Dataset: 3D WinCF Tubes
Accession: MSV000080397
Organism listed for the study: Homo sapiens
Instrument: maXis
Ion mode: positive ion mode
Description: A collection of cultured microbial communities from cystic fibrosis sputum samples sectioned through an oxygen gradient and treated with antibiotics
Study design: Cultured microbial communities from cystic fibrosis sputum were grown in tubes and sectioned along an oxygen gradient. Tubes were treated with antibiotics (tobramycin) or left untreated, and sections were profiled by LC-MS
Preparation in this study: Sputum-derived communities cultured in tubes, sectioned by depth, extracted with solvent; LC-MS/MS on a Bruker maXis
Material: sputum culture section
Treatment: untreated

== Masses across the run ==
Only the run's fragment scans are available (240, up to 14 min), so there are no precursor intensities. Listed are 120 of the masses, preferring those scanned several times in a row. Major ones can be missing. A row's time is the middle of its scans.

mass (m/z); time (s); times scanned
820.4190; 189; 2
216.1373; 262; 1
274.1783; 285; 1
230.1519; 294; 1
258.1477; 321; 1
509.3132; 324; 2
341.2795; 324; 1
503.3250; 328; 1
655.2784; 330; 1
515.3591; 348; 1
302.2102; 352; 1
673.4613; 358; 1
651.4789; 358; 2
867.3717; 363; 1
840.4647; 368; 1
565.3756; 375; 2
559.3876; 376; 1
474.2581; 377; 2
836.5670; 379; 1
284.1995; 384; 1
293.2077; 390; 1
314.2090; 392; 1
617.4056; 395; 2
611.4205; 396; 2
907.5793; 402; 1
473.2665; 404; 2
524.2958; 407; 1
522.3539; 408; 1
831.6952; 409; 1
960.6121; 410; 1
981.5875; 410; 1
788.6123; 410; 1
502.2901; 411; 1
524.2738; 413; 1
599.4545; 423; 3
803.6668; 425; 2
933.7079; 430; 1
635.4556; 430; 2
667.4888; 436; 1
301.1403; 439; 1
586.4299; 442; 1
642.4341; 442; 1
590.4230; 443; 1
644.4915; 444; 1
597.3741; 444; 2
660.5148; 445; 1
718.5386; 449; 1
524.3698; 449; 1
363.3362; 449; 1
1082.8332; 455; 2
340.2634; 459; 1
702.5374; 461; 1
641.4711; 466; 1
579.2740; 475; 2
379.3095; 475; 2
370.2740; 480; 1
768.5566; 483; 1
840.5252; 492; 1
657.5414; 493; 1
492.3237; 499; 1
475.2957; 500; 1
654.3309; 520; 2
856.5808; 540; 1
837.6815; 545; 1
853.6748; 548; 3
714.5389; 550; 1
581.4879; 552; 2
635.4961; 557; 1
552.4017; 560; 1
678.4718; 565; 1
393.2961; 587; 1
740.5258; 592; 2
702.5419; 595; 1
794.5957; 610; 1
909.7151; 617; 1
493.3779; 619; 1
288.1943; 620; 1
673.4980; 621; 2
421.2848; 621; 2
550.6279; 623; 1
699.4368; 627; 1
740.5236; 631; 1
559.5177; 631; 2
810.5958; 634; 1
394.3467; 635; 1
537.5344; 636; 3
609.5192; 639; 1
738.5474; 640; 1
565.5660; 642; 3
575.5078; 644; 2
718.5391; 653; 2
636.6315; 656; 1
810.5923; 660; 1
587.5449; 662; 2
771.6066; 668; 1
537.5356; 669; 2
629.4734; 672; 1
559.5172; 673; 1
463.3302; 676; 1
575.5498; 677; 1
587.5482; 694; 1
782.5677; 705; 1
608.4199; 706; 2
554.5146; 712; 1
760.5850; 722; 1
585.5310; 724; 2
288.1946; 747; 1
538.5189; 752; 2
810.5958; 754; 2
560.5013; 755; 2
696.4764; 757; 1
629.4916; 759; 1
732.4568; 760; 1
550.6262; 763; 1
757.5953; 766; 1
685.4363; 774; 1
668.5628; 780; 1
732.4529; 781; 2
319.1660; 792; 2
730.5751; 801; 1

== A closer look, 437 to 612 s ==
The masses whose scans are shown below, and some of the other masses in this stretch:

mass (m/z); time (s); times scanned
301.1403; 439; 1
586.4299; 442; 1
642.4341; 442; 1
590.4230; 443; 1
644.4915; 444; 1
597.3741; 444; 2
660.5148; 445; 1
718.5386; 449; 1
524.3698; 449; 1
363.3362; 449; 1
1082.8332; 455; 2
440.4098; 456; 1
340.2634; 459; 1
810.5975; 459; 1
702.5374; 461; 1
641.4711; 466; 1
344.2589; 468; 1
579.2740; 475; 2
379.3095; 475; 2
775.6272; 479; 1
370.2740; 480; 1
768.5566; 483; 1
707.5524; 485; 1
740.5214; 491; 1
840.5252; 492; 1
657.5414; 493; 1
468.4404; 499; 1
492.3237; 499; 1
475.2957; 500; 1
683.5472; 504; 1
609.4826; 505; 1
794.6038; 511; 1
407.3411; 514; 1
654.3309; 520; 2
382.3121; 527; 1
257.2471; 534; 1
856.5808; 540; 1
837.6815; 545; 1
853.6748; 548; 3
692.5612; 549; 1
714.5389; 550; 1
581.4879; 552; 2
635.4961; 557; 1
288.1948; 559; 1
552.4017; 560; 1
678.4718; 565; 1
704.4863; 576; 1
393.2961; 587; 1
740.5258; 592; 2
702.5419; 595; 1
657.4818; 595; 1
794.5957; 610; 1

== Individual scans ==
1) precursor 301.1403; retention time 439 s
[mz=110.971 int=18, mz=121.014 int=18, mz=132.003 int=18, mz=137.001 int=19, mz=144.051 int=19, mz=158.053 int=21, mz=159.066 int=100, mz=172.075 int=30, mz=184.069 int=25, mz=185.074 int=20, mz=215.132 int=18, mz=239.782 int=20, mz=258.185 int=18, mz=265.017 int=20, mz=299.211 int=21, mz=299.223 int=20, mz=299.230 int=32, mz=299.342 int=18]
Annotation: Composition C16H22NaO4+; not identified further. Another ion of the same compound would help confirm this.

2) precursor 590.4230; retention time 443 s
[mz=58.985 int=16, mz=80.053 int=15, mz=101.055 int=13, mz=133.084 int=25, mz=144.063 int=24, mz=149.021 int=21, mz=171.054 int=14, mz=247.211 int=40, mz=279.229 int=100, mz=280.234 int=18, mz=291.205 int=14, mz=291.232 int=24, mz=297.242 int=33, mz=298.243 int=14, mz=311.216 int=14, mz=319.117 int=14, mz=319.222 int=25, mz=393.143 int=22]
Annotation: Best ion formula, uncertain: C31H60NO9+. A better scan would help confirm this.

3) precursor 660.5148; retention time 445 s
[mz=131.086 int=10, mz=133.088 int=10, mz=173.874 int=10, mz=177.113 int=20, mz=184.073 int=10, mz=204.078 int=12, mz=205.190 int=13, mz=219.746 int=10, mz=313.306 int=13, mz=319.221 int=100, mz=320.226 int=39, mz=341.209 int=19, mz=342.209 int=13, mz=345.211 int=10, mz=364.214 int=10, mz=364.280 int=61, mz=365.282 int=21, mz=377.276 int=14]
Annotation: Best ion formula, uncertain: C40H70NO6+. A better scan would help confirm this. Some main peaks are unassigned, so the spectrum may be mixed.

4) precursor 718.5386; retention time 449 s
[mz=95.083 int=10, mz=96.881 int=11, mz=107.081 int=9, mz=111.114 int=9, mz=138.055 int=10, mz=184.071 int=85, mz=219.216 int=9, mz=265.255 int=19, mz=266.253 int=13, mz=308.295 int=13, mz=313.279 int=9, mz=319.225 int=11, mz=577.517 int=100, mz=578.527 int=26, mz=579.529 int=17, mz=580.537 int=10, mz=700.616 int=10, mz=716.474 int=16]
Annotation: Composition C39H77NO8P+; not identified further.
Assigned peaks: 578.527 C33H73NO4P+; 577.517 C37H69O4+; 319.225 C20H31O3+; 308.295 C20H38NO+; 138.055 C7H8NO2+

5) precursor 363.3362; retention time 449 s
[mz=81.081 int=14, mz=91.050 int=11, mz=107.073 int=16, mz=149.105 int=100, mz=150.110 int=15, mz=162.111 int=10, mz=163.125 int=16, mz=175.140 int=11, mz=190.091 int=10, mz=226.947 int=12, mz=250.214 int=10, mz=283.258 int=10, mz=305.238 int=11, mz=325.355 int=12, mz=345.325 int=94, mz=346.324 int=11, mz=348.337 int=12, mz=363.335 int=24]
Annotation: Mass differences fit H2O to 345.325.

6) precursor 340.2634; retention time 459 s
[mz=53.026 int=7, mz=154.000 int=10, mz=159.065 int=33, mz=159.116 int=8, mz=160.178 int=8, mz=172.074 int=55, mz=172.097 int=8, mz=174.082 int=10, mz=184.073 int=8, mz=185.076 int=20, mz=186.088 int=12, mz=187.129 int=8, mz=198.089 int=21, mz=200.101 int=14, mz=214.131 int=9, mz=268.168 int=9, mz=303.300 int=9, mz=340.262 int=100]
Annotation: Best ion formula, uncertain: C23H34NO+.

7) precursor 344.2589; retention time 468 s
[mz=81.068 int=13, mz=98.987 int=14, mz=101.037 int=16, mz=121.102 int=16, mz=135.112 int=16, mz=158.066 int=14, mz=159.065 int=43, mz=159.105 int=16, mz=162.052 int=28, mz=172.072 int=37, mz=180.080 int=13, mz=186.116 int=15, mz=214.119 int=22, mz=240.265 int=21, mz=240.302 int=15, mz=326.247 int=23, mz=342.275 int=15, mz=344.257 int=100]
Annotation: Best ion formula, uncertain: C22H34NO2+. Some main peaks are unassigned, so the spectrum may be mixed.

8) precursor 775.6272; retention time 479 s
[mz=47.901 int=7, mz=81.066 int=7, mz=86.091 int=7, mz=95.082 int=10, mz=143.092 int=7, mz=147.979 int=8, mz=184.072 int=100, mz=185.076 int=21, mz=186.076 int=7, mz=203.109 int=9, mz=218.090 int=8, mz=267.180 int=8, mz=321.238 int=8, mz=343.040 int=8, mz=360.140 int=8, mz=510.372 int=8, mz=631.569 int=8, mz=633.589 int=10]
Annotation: Best ion formula, uncertain: C43H88N2O7P+. A better scan would help confirm this.
Assigned peaks: 147.979 C3H3NO4P+

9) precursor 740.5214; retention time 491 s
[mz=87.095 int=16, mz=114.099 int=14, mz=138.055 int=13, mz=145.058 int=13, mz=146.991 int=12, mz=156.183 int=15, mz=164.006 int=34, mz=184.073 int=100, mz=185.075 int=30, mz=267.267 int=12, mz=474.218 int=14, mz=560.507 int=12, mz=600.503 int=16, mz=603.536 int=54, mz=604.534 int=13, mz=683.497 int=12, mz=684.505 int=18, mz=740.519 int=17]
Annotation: Best ion formula, uncertain: C41H75NO8P+.
Assigned peaks: 740.519 C41H75NO8P+ (precursor); 683.497 C39H72O7P+; 603.536 C39H71O4+; 267.267 C18H35O+; 138.055 C7H8NO2+

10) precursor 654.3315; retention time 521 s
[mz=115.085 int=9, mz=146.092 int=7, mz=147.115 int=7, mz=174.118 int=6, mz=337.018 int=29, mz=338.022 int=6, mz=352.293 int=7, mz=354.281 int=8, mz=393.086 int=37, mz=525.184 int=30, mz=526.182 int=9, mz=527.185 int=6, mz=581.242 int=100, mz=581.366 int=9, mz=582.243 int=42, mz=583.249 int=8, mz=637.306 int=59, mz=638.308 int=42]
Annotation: Best ion formula, uncertain: C33H54NO8P2+. This spectrum alone may not be enough to confirm it.
Assigned peaks: 637.306 C33H51O8P2+; 581.242 C29H43O8P2+; 393.086 C15H23O8P2+; 147.115 C11H15+
Ranked candidates for C33H50O8P2 [M+NH4]+: CC(C)(C)c1ccc(OP2(=O)OCC3(CO2)COP(=O)(Oc2ccc(C(C)(C)C)cc2C(C)(C)C)OC3)c(C(C)(C)C)c1 (34%); not listed (66%)

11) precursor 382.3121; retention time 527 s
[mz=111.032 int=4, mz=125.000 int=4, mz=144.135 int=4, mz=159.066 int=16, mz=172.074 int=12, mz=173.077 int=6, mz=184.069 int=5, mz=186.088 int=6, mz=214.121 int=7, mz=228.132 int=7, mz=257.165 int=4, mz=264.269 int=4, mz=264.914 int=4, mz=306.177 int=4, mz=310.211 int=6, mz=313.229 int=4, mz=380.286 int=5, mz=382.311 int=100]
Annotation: Best ion formula, uncertain: C26H40NO+. A better scan would help confirm this.

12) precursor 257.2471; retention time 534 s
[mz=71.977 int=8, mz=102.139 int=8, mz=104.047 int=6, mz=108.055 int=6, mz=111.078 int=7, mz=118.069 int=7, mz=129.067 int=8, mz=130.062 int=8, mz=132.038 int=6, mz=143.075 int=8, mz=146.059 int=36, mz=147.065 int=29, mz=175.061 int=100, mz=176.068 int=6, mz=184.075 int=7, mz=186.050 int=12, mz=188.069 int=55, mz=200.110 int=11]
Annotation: Best ion formula, uncertain: C16H33O2+. Some main peaks are unassigned, so the spectrum may be mixed.

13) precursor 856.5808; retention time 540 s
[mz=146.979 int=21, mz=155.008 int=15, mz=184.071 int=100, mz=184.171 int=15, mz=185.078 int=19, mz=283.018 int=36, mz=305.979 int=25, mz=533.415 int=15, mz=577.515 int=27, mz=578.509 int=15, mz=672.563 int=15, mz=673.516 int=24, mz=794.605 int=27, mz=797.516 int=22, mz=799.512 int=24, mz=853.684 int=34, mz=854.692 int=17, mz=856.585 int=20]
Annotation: C50H83NO8P+; most likely C50H84NO9P as [M+H-H2O]+. No structure assigned.
Assigned peaks: 856.585 C50H83NO8P+ (precursor); 797.516 C47H74O8P+; 578.509 C36H68NO4+; 577.515 C37H69O4+

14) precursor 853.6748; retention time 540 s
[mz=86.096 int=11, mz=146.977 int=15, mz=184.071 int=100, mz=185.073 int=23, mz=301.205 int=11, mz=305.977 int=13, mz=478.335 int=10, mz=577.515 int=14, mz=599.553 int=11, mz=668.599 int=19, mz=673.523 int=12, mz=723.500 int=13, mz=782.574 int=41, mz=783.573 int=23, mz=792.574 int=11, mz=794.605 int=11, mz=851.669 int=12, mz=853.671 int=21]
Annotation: Best ion formula, uncertain: C49H94N2O7P+.
Assigned peaks: 794.605 C46H85NO7P+; 673.523 C37H74N2O6P+; 668.599 C44H78NO3+; 86.096 C5H12N+

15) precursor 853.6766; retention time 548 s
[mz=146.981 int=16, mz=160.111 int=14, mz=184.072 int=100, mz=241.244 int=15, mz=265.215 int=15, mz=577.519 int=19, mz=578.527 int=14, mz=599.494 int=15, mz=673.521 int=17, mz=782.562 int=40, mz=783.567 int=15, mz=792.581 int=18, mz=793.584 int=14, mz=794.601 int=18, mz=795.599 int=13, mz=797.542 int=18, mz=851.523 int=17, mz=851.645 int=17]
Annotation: Best ion formula, uncertain: C49H94N2O7P+.
Assigned peaks: 795.599 C45H84N2O7P+; 794.601 C46H85NO7P+; 673.521 C37H74N2O6P+; 578.527 C33H73NO4P+; 265.215 C17H29O2+; 160.111 C11H14N+

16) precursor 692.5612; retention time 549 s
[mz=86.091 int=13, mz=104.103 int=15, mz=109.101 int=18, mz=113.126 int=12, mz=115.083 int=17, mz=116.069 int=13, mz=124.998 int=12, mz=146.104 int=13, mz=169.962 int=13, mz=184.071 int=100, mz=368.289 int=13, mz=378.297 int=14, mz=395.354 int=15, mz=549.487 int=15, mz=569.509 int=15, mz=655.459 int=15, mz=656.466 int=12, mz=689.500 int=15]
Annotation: [M+H]+ of PC O-30:0, C38H78NO7P (rule-based lipid annotation).
Assigned peaks: 549.487 C35H65O4+; 368.289 C18H43NO4P+; 124.998 C2H6O4P+; 116.069 C5H10NO2+; 109.101 C8H13+

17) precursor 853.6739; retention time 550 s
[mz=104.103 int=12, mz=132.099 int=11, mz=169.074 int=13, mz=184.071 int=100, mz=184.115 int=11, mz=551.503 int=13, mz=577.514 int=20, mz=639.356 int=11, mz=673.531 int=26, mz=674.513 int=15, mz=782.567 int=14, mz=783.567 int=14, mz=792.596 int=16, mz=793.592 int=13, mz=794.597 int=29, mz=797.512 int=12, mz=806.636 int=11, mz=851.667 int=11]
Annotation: Best ion formula, uncertain: C49H94N2O7P+. A better scan would help confirm this.

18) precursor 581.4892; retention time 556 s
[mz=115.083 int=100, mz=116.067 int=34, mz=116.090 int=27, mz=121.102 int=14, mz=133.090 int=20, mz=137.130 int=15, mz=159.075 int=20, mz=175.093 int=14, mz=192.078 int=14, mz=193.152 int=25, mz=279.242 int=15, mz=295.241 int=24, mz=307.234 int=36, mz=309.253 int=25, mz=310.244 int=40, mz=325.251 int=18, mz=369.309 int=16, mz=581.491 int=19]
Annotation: By mass alone: 121.102 C9H13+.

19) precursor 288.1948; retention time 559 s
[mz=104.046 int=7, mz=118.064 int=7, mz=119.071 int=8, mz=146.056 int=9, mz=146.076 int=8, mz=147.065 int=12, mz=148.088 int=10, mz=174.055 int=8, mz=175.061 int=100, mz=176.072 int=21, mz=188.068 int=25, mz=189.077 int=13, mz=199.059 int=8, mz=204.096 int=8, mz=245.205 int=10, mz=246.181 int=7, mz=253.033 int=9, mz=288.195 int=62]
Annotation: Composition C18H26NO2+; not identified further.
Assigned peaks: 288.195 C18H26NO2+ (precursor); 176.072 C10H10NO2+; 174.055 C10H8NO2+; 118.064 C8H8N+

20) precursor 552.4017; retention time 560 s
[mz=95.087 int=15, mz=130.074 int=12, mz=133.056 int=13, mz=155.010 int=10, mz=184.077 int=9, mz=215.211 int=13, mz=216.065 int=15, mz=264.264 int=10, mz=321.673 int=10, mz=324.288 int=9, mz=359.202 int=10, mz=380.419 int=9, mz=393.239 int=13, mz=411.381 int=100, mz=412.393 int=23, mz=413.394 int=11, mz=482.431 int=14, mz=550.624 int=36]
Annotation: Best ion formula, uncertain: C28H59NO7P+.
Assigned peaks: 411.381 C26H51O3+; 393.239 C19H38O6P+; 324.288 C20H38NO2+; 155.010 C3H8O5P+

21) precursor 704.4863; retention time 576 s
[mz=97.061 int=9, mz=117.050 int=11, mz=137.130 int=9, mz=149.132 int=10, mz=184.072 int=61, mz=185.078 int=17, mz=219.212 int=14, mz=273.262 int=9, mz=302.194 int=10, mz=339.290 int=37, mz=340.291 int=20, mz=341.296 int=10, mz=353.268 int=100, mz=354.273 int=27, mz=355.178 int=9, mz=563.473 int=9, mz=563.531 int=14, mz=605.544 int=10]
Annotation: Best ion formula, uncertain: C37H71NO9P+. Likely class: Glycerophospholipids.
Assigned peaks: 353.268 C21H37O4+; 339.290 C21H39O3+; 302.194 C15H28NO5+; 149.132 C11H17+

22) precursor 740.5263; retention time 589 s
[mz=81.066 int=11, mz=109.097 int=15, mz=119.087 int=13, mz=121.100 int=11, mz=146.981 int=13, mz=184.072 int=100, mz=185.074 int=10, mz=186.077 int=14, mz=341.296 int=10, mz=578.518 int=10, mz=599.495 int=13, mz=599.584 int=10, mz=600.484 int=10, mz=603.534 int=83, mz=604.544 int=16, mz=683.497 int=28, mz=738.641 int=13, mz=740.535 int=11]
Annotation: Best ion formula, uncertain: C41H75NO8P+.
Assigned peaks: 683.497 C39H72O7P+; 603.534 C39H71O4+; 121.100 C9H13+

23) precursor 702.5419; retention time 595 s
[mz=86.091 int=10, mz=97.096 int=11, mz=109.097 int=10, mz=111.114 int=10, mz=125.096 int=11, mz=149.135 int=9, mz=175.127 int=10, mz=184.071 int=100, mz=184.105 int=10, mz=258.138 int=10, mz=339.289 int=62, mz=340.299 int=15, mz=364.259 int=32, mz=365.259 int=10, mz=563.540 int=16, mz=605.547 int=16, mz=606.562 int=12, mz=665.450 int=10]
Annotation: Best ion formula, uncertain: C39H77NO7P+.
Assigned peaks: 605.547 C39H73O4+; 563.540 C37H71O3+; 364.259 C18H39NO4P+; 340.299 C24H38N+; 339.289 C21H39O3+; 125.096 C8H13O+

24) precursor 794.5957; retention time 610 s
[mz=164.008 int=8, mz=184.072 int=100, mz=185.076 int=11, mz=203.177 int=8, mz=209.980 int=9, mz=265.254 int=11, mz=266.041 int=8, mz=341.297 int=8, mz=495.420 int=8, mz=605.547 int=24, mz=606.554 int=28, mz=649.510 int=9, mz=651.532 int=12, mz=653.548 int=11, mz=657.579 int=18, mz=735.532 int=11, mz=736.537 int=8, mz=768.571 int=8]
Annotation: Best ion formula, uncertain: C44H86NNaO7P+. Another ion of the same compound would help confirm this.
Assigned peaks: 735.532 C41H77NaO7P+; 209.980 C4H5NO7P+; 164.008 C2H8NNaO4P+

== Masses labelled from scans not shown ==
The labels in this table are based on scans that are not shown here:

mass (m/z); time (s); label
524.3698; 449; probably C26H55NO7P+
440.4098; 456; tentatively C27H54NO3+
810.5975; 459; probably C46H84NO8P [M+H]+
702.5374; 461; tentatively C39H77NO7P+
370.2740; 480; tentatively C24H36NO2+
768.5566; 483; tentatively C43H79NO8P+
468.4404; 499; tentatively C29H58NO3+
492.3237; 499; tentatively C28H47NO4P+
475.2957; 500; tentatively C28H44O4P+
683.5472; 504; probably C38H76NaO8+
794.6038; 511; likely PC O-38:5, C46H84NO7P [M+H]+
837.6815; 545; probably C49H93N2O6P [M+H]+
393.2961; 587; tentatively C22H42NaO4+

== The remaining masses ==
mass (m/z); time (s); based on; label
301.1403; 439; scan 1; probably C16H22NaO4+
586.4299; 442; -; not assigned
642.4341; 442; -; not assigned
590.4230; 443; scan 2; tentatively C31H60NO9+
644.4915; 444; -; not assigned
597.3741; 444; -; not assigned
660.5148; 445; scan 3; tentatively C40H70NO6+ (the spectrum may be mixed)
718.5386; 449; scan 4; C39H77NO8P+
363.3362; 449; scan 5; not assigned
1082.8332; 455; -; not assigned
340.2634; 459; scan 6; tentatively C23H34NO+
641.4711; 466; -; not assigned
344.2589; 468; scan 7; tentatively C22H34NO2+ (the spectrum may be mixed)
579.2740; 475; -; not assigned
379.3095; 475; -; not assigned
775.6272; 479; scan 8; tentatively C43H88N2O7P+
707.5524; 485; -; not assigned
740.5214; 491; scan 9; tentatively C41H75NO8P+
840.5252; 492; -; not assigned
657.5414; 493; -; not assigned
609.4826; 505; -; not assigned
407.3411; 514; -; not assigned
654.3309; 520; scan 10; tentatively C33H54NO8P2+
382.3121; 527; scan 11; tentatively C26H40NO+
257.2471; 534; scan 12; tentatively C16H33O2+ (the spectrum may be mixed)
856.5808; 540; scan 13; probably C50H84NO9P [M+H-H2O]+
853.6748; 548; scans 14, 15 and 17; tentatively C49H94N2O7P+
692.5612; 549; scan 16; PC O-30:0, C38H78NO7P [M+H]+
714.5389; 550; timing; probably [M+Na]+ of the molecule that gives 692.5612 (PC O-30:0)
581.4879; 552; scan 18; not assigned
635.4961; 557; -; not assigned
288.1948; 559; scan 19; C18H26NO2+
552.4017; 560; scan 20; tentatively C28H59NO7P+
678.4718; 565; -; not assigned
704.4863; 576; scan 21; tentatively C37H71NO9P+
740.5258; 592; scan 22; tentatively C41H75NO8P+
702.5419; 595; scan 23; tentatively C39H77NO7P+
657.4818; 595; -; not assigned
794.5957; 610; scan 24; tentatively C44H86NNaO7P+

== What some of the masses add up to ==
- At 549 s, 2 masses probably come from one molecule, PC O-30:0 (C38H78NO7P): 692.5612 [M+H]+ and 714.5389 [M+Na]+.